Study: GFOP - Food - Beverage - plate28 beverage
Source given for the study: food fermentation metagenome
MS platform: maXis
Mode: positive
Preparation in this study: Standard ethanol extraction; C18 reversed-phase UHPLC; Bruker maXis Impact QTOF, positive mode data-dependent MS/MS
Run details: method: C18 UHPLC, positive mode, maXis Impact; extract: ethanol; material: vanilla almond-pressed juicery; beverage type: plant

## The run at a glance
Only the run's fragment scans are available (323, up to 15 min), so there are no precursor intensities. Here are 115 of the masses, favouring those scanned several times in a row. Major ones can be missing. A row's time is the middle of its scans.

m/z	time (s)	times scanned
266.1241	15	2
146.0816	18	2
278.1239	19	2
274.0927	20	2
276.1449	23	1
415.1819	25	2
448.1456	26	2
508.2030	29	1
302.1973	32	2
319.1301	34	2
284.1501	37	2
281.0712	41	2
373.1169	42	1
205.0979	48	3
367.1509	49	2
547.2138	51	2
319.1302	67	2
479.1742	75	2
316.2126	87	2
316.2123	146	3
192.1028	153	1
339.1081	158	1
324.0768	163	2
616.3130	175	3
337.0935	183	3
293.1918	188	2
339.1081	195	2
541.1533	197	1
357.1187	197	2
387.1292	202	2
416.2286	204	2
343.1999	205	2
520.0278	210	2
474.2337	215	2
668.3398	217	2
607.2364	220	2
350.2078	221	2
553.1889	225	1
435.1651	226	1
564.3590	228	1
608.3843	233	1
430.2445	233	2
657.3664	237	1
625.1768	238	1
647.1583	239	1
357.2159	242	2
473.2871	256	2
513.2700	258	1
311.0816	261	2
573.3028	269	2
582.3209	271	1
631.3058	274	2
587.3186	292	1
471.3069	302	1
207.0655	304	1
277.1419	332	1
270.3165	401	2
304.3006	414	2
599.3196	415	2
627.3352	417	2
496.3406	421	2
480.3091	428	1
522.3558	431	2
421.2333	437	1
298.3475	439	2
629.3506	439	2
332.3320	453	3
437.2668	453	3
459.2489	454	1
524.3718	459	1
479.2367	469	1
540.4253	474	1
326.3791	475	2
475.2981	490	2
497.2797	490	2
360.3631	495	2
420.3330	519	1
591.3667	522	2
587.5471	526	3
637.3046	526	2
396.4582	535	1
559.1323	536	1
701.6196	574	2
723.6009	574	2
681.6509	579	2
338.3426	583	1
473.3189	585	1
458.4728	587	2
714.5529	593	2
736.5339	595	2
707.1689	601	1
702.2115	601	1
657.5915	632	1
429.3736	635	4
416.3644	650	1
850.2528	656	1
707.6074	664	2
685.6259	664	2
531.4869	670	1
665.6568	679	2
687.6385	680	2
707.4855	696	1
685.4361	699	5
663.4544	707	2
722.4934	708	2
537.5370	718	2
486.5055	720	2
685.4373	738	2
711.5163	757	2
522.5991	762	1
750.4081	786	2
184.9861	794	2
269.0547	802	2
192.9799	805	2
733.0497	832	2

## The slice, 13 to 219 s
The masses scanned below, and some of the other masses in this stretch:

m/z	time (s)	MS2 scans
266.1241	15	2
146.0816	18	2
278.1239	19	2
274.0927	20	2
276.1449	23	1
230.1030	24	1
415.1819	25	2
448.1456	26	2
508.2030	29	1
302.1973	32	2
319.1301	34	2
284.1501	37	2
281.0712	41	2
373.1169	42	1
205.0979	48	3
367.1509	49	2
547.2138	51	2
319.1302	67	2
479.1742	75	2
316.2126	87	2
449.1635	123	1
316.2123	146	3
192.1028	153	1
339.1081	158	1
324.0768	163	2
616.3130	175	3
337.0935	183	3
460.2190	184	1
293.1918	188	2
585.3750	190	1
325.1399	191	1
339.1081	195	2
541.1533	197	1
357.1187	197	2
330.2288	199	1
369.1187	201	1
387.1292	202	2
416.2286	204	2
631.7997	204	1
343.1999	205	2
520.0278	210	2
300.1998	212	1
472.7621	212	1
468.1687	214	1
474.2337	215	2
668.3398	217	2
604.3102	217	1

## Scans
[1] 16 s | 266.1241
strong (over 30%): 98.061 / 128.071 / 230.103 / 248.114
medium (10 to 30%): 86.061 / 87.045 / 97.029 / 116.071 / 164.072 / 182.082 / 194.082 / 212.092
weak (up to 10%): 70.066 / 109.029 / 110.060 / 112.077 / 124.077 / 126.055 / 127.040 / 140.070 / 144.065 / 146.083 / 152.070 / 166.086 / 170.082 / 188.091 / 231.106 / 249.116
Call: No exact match. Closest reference: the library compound, CC(NC(C=O)C(O)C(O)C(O)CO)C(O)O ([M+H]+ 254.1234), shifted by +12.0000 (+C). Formula C10H19NO7, [M+H]+. The link is tentative.
Peak formulas, by exact mass: m/z 86.061 C4H8NO+ | m/z 97.029 C5H5O2+ | m/z 98.061 C5H8NO+ | m/z 109.029 C6H5O2+ | m/z 110.060 C6H8NO+ | m/z 116.071 C5H10NO2+ | m/z 127.040 C6H7O3+ | m/z 128.071 C6H10NO2+ | m/z 144.065 C6H10NO3+ | m/z 146.083 C6H12NO3+ | m/z 152.070 C8H10NO2+ | m/z 164.072 C9H10NO2+ | m/z 166.086 C9H12NO2+ | m/z 170.082 C8H12NO3+ | m/z 182.082 C9H12NO3+ | m/z 194.082 C10H12NO3+ | m/z 212.092 C10H14NO4+ (3 H2O lost) | m/z 230.103 C10H16NO5+ (2 H2O lost) | m/z 248.114 C10H18NO6+ (H2O lost)

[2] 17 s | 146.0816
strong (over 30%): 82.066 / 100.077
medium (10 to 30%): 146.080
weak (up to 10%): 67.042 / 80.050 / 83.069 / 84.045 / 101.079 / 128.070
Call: Composition C6H12NO3+; not identified further. Likely class: Carboxylic acids and derivatives.
Peak formulas, by exact mass: m/z 80.050 C5H6N+ | m/z 82.066 C5H8N+ (CH2O2 + H2O lost) | m/z 84.045 C4H6NO+ (C2H6O2 lost) | m/z 100.077 C5H10NO+ (CH2O2 lost) | m/z 128.070 C6H10NO2+ (H2O lost) | m/z 146.080 C6H12NO3+ precursor

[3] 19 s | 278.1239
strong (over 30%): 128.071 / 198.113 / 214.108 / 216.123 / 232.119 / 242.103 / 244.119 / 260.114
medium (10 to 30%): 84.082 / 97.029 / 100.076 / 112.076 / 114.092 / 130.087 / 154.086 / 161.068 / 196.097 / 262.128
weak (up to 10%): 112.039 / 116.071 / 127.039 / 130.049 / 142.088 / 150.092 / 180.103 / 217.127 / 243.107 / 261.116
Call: Likely formula C11H19NO7 ([M+H]+, ion C11H20NO7+). Likely class: Carboxylic acids and derivatives.
Structure candidates for C11H19NO7 [M+H]+, most likely first: 0.25 O=C(CN1CCCC1C(=O)O)C(O)C(O)C(O)CO | 0.12 O=C(O)C1CCCN1CC1(O)OCC(O)C(O)C1O | 0.07 N-(1-Deoxy-1-fructosyl)proline, O=C(O)C1CCCN1CC1(O)OC(CO)C(O)C1O | 0.05 O=C(O)C1CCCN1C1C(O)OC(CO)C(O)C1O | 0.51 something else
Peak formulas, by exact mass: m/z 97.029 C5H5O2+ | m/z 100.076 C5H10NO+ | m/z 112.039 C5H6NO2+ | m/z 112.076 C6H10NO+ | m/z 114.092 C6H12NO+ | m/z 116.071 C5H10NO2+ | m/z 127.039 C6H7O3+ | m/z 128.071 C6H10NO2+ | m/z 130.087 C6H12NO2+ | m/z 142.088 C7H12NO2+ | m/z 150.092 C9H12NO+ | m/z 154.086 C8H12NO2+ | m/z 180.103 C10H14NO2+ | m/z 196.097 C10H14NO3+ | m/z 198.113 C10H16NO3+ (CH4O4 lost) | m/z 214.108 C10H16NO4+ (CH2O2 + H2O lost) | m/z 216.123 C10H18NO4+ (CH2O3 lost) | m/z 232.119 C10H18NO5+ (CH2O2 lost) | m/z 242.103 C11H16NO5+ (2 H2O lost) | m/z 260.114 C11H18NO6+ (H2O lost)

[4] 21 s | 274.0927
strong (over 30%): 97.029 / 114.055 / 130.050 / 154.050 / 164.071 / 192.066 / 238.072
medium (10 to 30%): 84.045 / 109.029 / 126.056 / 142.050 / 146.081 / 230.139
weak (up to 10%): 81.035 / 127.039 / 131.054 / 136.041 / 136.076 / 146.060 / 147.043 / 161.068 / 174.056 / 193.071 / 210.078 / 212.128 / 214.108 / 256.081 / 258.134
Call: Likely formula C11H15NO7 ([M+H]+, ion C11H16NO7+).
Structure candidates for C11H17NO8 [M+H-H2O]+, most likely first: 0.08 O=C(O)C1CCC(=O)N1CC1(O)OCC(O)C(O)C1O | 0.07 N-Fructosyl pyroglutamate, O=C(O)C1CCC(=O)N1CC1(O)OC(CO)C(O)C1O | 0.85 something else
Peak formulas, by exact mass: m/z 84.045 C4H6NO+ | m/z 97.029 C5H5O2+ | m/z 109.029 C6H5O2+ | m/z 114.055 C5H8NO2+ | m/z 126.056 C6H8NO2+ | m/z 127.039 C6H7O3+ | m/z 130.050 C5H8NO3+ | m/z 136.076 C8H10NO+ | m/z 142.050 C6H8NO3+ | m/z 146.060 C9H8NO+ | m/z 146.081 C6H12NO3+ | m/z 154.050 C7H8NO3+ | m/z 164.071 C9H10NO2+ | m/z 174.056 C10H8NO2+ | m/z 192.066 C10H10NO3+ | m/z 210.078 C10H12NO4+ (CH2O2 + H2O lost) | m/z 238.072 C11H12NO5+ (2 H2O lost) | m/z 256.081 C11H14NO6+ (H2O lost)

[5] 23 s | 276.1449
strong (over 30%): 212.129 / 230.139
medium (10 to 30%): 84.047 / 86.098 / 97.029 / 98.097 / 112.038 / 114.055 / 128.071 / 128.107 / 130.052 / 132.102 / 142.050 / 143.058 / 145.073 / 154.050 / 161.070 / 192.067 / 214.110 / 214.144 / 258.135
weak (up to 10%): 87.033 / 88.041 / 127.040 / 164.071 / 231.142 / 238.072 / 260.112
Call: Composition C12H22NO6+; not identified further. Likely class: Carboxylic acids and derivatives.
Peak formulas, by exact mass: m/z 97.029 C5H5O2+ | m/z 98.097 C6H12N+ | m/z 114.055 C5H8NO2+ | m/z 127.040 C6H7O3+ | m/z 128.071 C6H10NO2+ | m/z 128.107 C7H14NO+ | m/z 132.102 C6H14NO2+ | m/z 142.050 C6H8NO3+ | m/z 164.071 C9H10NO2+ | m/z 192.067 C10H10NO3+ | m/z 212.129 C11H18NO3+ (CH2O2 + H2O lost) | m/z 214.144 C11H20NO3+ (CH2O3 lost) | m/z 230.139 C11H20NO4+ (CH2O2 lost) | m/z 258.135 C12H20NO5+ (H2O lost)

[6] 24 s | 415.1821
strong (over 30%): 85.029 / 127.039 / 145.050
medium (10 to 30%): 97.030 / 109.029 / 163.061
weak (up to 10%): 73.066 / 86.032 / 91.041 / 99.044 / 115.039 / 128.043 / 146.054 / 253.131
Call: Likely formula C16H30O12 ([M+H]+, ion C16H31O12+).
Peak formulas, by exact mass: m/z 85.029 C4H5O2+ | m/z 97.030 C5H5O2+ | m/z 99.044 C5H7O2+ | m/z 109.029 C6H5O2+ | m/z 115.039 C5H7O3+ | m/z 127.039 C6H7O3+ | m/z 145.050 C6H9O4+ | m/z 163.061 C6H11O5+

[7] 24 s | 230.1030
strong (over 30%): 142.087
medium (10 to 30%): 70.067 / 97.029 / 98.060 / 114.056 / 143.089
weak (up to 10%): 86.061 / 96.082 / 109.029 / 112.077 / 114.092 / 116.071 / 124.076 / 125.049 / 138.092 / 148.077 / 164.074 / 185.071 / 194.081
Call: Composition C10H16NO5+; not identified further.
Peak formulas, by exact mass: m/z 96.082 C6H10N+ | m/z 97.029 C5H5O2+ | m/z 98.060 C5H8NO+ | m/z 112.077 C6H10NO+ | m/z 114.056 C5H8NO2+ | m/z 114.092 C6H12NO+ | m/z 124.076 C7H10NO+ | m/z 142.087 C7H12NO2+ (C3H4O3 lost) | m/z 194.081 C10H12NO3+ (2 H2O lost)

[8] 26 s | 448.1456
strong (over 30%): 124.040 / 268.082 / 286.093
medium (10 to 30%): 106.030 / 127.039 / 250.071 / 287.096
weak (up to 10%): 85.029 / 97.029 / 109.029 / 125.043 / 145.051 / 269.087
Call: Likely formula C18H25NO12 ([M+H]+, ion C18H26NO12+).
Structure candidates for C18H25NO12 [M+H]+, most likely first: 0.16 O=C(OCC1OC(OC2(CO)OC(CO)C(O)C2O)C(O)C(O)C1O)c1cccnc1 (in silico) | 0.05 O=C(OCC1OC(OC2OC(CO)C(O)C(O)C2O)C(O)C(O)C1O)c1cccnc1 (in silico) | 0.79 something else
Peak formulas, by exact mass: m/z 85.029 C4H5O2+ | m/z 106.030 C6H4NO+ | m/z 109.029 C6H5O2+ | m/z 124.040 C6H6NO2+ | m/z 127.039 C6H7O3+ | m/z 145.051 C6H9O4+ | m/z 250.071 C12H12NO5+ | m/z 268.082 C12H14NO6+ | m/z 286.093 C12H16NO7+

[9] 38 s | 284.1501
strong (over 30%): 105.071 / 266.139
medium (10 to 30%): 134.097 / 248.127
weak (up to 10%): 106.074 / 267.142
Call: Likely formula C14H21NO5 ([M+H]+, ion C14H22NO5+).
Structure candidates for C14H21NO5 [M+H]+, most likely first: 0.14 3,4,5,6-tetrahydroxy-2-(2-phenylethylamino)hexanal, O=CC(NCCc1ccccc1)C(O)C(O)C(O)CO | 0.05 OCC1OC(O)(CNCCc2ccccc2)C(O)C1O (in silico) | 0.05 OC1COC(O)(CNCCc2ccccc2)C(O)C1O (in silico) | 0.03 OCC1(O)OC(CNCCc2ccccc2)C(O)C1O | 0.73 something else
Peak formulas, by exact mass: m/z 105.071 C8H9+ | m/z 134.097 C9H12N+ | m/z 266.139 C14H20NO4+ (H2O lost)

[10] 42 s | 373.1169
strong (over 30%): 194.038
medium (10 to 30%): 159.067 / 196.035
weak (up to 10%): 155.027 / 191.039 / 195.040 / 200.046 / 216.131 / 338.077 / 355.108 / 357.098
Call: Likely formula C16H21ClN2O6 ([M+H]+, ion C16H22ClN2O6+). Likely class: Indoles and derivatives.
Structure candidates for C16H21ClN2O6 [M+H]+, most likely first: 0.14 O=C(CNCCc1c[nH]c2cc(Cl)c(O)cc12)C(O)C(O)C(O)CO (in silico) | 0.86 something else
Peak formulas, by exact mass: m/z 194.038 C10H9ClNO+ | m/z 355.108 C16H20ClN2O5+ (H2O lost)

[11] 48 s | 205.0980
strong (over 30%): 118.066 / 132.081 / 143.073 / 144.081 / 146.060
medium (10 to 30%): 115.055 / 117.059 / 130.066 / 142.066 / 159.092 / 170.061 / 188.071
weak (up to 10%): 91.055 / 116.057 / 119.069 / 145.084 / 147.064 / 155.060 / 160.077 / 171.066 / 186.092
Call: Neutral formula C11H12N2O2 ([M+H]+); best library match Tryptophan, SMILES NC(Cc1c[nH]c2ccccc12)C(=O)O. (Organoheterocyclic compounds / Indoles and derivatives).
Peak formulas, by exact mass: m/z 91.055 C7H7+ | m/z 115.055 C9H7+ (C2H6N2O2 lost) | m/z 118.066 C8H8N+ (piece *c1c[nH]c2ccccc12) | m/z 130.066 C9H8N+ indolylmethyl (quinolinium) | m/z 132.081 C9H10N+ (piece *Cc1c[nH]c2ccccc12) | m/z 142.066 C10H8N+ (CH5NO2 lost) | m/z 143.073 C10H9N+• | m/z 144.081 C10H10N+ (CH3NO2 lost) | m/z 146.060 C9H8NO+ (C2H5NO lost) | m/z 159.092 C10H11N2+ tryptophan immonium | m/z 170.061 C11H8NO+ (H2O + NH3 lost) | m/z 188.071 C11H10NO2+ (NH3 lost)

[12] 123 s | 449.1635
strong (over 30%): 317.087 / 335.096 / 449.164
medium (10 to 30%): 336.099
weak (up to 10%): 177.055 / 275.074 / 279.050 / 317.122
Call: Likely formula C17H30O12 ([M+Na]+, ion C17H30NaO12+).
Peak formulas, by exact mass: m/z 177.055 C10H9O3+ | m/z 275.074 C9H16NaO8+ | m/z 317.122 C12H22NaO8+ | m/z 335.096 C11H20NaO10+ | m/z 449.164 C17H30NaO12+ precursor

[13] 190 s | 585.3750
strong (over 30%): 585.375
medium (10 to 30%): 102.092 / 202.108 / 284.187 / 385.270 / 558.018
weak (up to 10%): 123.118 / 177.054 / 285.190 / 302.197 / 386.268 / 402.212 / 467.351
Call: Likely formula C30H52N2O9 ([M+H]+, ion C30H53N2O9+).
Peak formulas, by exact mass: m/z 102.092 C5H12NO+ | m/z 123.118 C9H15+ | m/z 202.108 C9H16NO4+ | m/z 284.187 C15H26NO4+ | m/z 302.197 C15H28NO5+ | m/z 385.270 C20H37N2O5+ | m/z 402.212 C19H32NO8+ | m/z 467.351 C26H47N2O5+ | m/z 585.375 C30H53N2O9+ precursor

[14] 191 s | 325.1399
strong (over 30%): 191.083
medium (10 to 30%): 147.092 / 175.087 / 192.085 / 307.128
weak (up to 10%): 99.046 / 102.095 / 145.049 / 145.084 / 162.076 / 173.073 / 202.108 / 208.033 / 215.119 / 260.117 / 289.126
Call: Ion formula probably C15H21N2O6+. This spectrum alone may not be enough to confirm it.
Structure candidates for C15H20N2O6 [M+H]+, most likely first: 0.40 Quinoxalinedione + 2Methyl +, Cc1cc2[nH]c(=O)c(=O)n(CC(O)C(O)C(O)CO)c2cc1C | 0.60 something else
Peak formulas, by exact mass: m/z 145.049 C6H9O4+ | m/z 147.092 C9H11N2+ | m/z 175.087 C10H11N2O+ | m/z 191.083 C10H11N2O2+ | m/z 202.108 C9H16NO4+ | m/z 215.119 C13H15N2O+

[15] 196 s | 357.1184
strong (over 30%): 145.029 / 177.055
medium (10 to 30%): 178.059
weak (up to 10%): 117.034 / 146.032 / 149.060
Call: Likely formula C16H20O9 ([M+H]+, ion C16H21O9+). Likely class: Cinnamic acids and derivatives.
Structure candidates for C16H20O9 [M+H]+, most likely first: 0.20 Feruloyl Hexoside, COc1cc(C=CC(=O)OC2OC(CO)C(O)C(O)C2O)ccc1O | 0.08 HY-N2723, COc1cc(C=CC(=O)OCC2OC(O)C(O)C(O)C2O)ccc1O | 0.72 something else
Peak formulas, by exact mass: m/z 117.034 C8H5O+ | m/z 145.029 C9H5O2+ | m/z 149.060 C9H9O2+ | m/z 177.055 C10H9O3+

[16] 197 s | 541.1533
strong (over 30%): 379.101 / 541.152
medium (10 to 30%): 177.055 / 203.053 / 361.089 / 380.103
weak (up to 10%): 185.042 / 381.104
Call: Likely formula C22H30O14 ([M+Na]+, ion C22H30NaO14+). Likely class: Cinnamic acids and derivatives.
Structure candidates for C22H30O14 [M+Na]+, most likely first: 0.17 Arillatose B, COc1cc(C=CC(=O)OCC2OC(OC3(CO)OC(CO)C(O)C3O)C(O)C(O)C2O)ccc1O | 0.06 COc1cc(C=CC(=O)OCC2OC(CO)(OC3OC(CO)C(O)C(O)C3O)C(O)C2O)ccc1O | 0.05 Sibiricose A5, COc1cc(C=CC(=O)OC2C(O)C(CO)OC2(CO)OC2OC(CO)C(O)C(O)C2O)ccc1O | 0.72 something else
Peak formulas, by exact mass: m/z 177.055 C10H9O3+ | m/z 185.042 C6H10NaO5+ | m/z 203.053 C6H12NaO6+ | m/z 361.089 C16H18NaO8+ | m/z 379.101 C16H20NaO9+ | m/z 541.152 C22H30NaO14+ precursor

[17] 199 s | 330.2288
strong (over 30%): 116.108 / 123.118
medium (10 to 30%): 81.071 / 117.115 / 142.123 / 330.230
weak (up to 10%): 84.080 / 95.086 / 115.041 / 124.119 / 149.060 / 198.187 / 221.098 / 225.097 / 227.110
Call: Likely formula C17H31NO5 ([M+H]+, ion C17H32NO5+). Likely class: Fatty Acyls.
Structure candidates for C17H31NO5 [M+H]+, most likely first: 0.09 COCCN1C(C)(C)CC(OC(=O)CCCC(=O)O)CC1(C)C (in silico) | 0.06 COCCN1C(C)(C)CC(OC(=O)CCC(=O)OC)CC1(C)C (in silico) | 0.85 something else
Peak formulas, by exact mass: m/z 81.071 C6H9+ | m/z 84.080 C5H10N+ | m/z 95.086 C7H11+ | m/z 116.108 C6H14NO+ | m/z 123.118 C9H15+ | m/z 142.123 C8H16NO+ | m/z 149.060 C9H9O2+ | m/z 198.187 C12H24NO+ | m/z 330.230 C17H32NO5+ precursor

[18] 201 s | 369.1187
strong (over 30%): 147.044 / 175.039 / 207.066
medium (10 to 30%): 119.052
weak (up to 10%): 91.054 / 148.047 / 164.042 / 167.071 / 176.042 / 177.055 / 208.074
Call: Composition C17H21O9+; not identified further. Likely class: Cinnamic acids and derivatives.
Peak formulas, by exact mass: m/z 91.054 C7H7+ | m/z 147.044 C9H7O2+ | m/z 167.071 C9H11O3+ | m/z 175.039 C10H7O3+ | m/z 177.055 C10H9O3+ | m/z 207.066 C11H11O4+

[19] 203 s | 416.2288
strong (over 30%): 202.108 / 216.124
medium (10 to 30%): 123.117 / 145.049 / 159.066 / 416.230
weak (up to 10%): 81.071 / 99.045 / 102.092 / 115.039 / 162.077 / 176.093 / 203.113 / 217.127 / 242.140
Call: Likely formula C20H33NO8 ([M+H]+, ion C20H34NO8+).
Structure candidates for C20H33NO8 [M+H]+, most likely first: 0.17 COC(=O)CCC(=O)OCCN1C(C)(C)CC(OC(=O)CCC(=O)O)CC1(C)C (in silico) | 0.83 something else
Peak formulas, by exact mass: m/z 99.045 C5H7O2+ | m/z 102.092 C5H12NO+ | m/z 115.039 C5H7O3+ | m/z 123.117 C9H15+ | m/z 145.049 C6H9O4+ | m/z 159.066 C7H11O4+ | m/z 202.108 C9H16NO4+ | m/z 216.124 C10H18NO4+ | m/z 242.140 C12H20NO4+ | m/z 416.230 C20H34NO8+ precursor

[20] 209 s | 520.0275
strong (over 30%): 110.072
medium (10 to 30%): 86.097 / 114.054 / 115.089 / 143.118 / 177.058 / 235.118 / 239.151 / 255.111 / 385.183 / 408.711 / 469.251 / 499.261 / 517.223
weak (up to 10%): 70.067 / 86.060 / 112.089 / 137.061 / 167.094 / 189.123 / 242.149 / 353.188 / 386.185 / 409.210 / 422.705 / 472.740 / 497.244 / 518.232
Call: Small ions: 110.072 C5H8N3+, 86.097 C5H12N+, 86.060 C4H8NO+. Possible markers: 110.072 (histidine immonium), 86.097 (leucine or isoleucine immonium). No confident formula. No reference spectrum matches.

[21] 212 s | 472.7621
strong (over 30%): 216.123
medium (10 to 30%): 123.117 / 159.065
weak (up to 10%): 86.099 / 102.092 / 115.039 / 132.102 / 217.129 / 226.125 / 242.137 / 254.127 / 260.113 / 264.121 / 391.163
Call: Small ions: 123.117 C9H15+, 115.039 C5H7O3+. No confident formula. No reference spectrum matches.

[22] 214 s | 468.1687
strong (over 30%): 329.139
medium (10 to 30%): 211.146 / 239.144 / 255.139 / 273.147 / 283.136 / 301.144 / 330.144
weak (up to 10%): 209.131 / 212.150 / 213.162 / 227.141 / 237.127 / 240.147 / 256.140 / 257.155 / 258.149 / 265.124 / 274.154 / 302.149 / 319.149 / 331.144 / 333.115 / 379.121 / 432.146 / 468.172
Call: No confident formula. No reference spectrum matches.

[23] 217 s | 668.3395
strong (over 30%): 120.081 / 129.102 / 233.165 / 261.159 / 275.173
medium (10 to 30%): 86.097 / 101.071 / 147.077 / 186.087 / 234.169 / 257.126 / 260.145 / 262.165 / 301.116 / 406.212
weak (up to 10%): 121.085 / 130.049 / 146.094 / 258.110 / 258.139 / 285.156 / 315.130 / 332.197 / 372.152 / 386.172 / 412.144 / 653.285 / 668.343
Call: Small ions: 147.077 C5H11N2O3+, 120.081 C8H10N+, 101.071 C4H9N2O+, 86.097 C5H12N+. Possible markers: 120.081 (phenylalanine immonium). No confident formula. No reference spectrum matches.

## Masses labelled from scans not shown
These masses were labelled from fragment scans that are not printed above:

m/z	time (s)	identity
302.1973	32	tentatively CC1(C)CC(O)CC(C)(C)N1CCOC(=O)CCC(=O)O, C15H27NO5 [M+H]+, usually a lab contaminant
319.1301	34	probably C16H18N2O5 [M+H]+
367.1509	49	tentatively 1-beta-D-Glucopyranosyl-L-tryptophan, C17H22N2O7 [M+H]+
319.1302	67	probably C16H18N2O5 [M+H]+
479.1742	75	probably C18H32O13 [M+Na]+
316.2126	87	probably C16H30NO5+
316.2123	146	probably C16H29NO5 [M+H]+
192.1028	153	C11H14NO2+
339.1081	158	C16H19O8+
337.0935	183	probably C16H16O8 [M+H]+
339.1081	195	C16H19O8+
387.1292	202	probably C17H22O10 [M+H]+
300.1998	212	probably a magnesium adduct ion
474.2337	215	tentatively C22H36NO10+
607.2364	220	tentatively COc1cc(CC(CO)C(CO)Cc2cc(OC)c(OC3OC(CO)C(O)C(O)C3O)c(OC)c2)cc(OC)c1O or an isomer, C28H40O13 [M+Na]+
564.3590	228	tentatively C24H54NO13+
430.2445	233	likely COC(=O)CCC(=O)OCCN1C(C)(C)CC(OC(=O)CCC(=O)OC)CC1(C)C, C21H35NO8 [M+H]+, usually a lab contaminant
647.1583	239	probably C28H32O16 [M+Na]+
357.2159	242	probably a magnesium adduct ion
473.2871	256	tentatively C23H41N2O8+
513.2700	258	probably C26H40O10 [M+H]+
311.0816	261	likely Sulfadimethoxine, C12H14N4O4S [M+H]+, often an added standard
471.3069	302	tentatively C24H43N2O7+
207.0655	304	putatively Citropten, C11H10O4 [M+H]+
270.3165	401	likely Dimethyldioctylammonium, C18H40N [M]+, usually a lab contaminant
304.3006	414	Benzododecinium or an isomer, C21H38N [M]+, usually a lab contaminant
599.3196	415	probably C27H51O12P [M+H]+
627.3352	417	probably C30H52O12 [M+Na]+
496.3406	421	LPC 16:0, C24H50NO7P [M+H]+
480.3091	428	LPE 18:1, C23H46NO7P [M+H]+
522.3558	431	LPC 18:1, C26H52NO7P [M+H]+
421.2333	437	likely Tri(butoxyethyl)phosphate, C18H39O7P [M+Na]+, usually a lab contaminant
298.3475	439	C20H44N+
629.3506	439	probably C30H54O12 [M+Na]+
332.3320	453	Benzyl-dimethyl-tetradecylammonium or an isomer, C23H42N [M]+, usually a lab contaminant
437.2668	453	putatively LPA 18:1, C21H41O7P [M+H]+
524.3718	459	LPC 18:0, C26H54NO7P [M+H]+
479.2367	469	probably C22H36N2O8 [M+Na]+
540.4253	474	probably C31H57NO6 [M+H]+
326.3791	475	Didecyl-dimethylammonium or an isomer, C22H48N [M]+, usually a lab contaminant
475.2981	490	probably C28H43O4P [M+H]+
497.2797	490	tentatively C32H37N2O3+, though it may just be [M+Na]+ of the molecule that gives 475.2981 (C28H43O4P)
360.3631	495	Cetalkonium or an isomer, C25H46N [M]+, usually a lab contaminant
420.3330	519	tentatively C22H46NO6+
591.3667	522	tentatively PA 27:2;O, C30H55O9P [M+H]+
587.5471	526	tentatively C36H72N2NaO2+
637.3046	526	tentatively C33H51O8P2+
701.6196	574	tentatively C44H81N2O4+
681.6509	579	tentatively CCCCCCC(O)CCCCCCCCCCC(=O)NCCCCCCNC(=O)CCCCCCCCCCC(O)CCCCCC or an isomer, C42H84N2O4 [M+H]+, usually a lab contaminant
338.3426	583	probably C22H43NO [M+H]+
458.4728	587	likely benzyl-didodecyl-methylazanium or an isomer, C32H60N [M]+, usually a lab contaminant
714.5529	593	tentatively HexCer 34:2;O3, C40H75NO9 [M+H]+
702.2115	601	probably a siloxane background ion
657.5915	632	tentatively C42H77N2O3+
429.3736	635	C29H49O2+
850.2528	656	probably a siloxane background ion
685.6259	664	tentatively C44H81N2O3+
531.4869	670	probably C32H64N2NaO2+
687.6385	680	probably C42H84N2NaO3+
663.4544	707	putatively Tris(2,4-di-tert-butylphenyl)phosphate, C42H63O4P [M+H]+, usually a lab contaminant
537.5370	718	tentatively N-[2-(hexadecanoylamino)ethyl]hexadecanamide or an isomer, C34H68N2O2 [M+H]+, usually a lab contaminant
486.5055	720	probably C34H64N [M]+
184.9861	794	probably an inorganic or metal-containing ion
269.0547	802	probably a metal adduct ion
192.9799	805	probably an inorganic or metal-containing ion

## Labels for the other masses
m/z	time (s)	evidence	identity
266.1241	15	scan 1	probably C10H19NO7 [M+H]+
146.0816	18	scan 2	C6H12NO3+
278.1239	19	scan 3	probably C11H19NO7 [M+H]+
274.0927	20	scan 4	probably C11H15NO7 [M+H]+
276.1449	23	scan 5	C12H22NO6+
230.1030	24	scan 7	C10H16NO5+
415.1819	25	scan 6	probably C16H30O12 [M+H]+
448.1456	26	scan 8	probably C18H25NO12 [M+H]+
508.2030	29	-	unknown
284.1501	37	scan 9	probably C14H21NO5 [M+H]+
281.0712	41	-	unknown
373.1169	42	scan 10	probably C16H21ClN2O6 [M+H]+
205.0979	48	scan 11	putatively Tryptophan, C11H12N2O2 [M+H]+
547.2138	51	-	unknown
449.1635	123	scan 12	probably C17H30O12 [M+Na]+
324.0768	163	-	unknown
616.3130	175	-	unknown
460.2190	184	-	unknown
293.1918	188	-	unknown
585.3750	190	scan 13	probably C30H52N2O9 [M+H]+
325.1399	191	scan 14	tentatively C15H21N2O6+
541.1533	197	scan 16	probably C22H30O14 [M+Na]+
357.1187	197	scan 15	probably C16H20O9 [M+H]+
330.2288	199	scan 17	probably C17H31NO5 [M+H]+
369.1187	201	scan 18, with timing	probably [M+H-H2O]+ of the molecule that gives 387.1292 (C17H22O10)
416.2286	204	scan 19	probably C20H33NO8 [M+H]+
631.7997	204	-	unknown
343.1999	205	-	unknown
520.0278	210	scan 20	unknown
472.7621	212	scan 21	unknown
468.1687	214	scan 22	unknown
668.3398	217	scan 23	unknown
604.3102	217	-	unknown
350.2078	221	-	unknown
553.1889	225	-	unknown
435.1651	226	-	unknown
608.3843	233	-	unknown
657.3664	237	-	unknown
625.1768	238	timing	probably [M+H]+ of the molecule that gives 647.1583 (C28H32O16)
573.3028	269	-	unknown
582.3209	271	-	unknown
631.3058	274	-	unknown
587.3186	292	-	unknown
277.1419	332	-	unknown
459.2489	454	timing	probably [M+Na]+ of the molecule that gives 437.2668 (putatively LPA 18:1)
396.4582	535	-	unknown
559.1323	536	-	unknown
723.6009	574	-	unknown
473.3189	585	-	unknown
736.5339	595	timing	probably [M+Na]+ of the molecule that gives 714.5529 (tentatively HexCer 34:2;O3)
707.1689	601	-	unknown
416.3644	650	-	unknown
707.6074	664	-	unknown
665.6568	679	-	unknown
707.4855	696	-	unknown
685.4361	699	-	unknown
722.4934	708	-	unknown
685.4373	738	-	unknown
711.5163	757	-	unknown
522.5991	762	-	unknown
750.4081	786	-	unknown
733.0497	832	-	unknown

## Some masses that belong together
- At 202 s, 2 masses probably come from one molecule, C17H22O10: 387.1292 [M+H]+ and 369.1187 [M+H-H2O]+.
- At 239 s, 2 masses probably come from one molecule, C28H32O16: 647.1583 [M+Na]+ and 625.1768 [M+H]+.
- At 453 s, 2 masses probably come from one molecule, putatively LPA 18:1 (C21H41O7P): 437.2668 [M+H]+ and 459.2489 [M+Na]+.
- At 593 s, 2 masses probably come from one molecule, tentatively HexCer 34:2;O3 (C40H75NO9): 714.5529 [M+H]+ and 736.5339 [M+Na]+.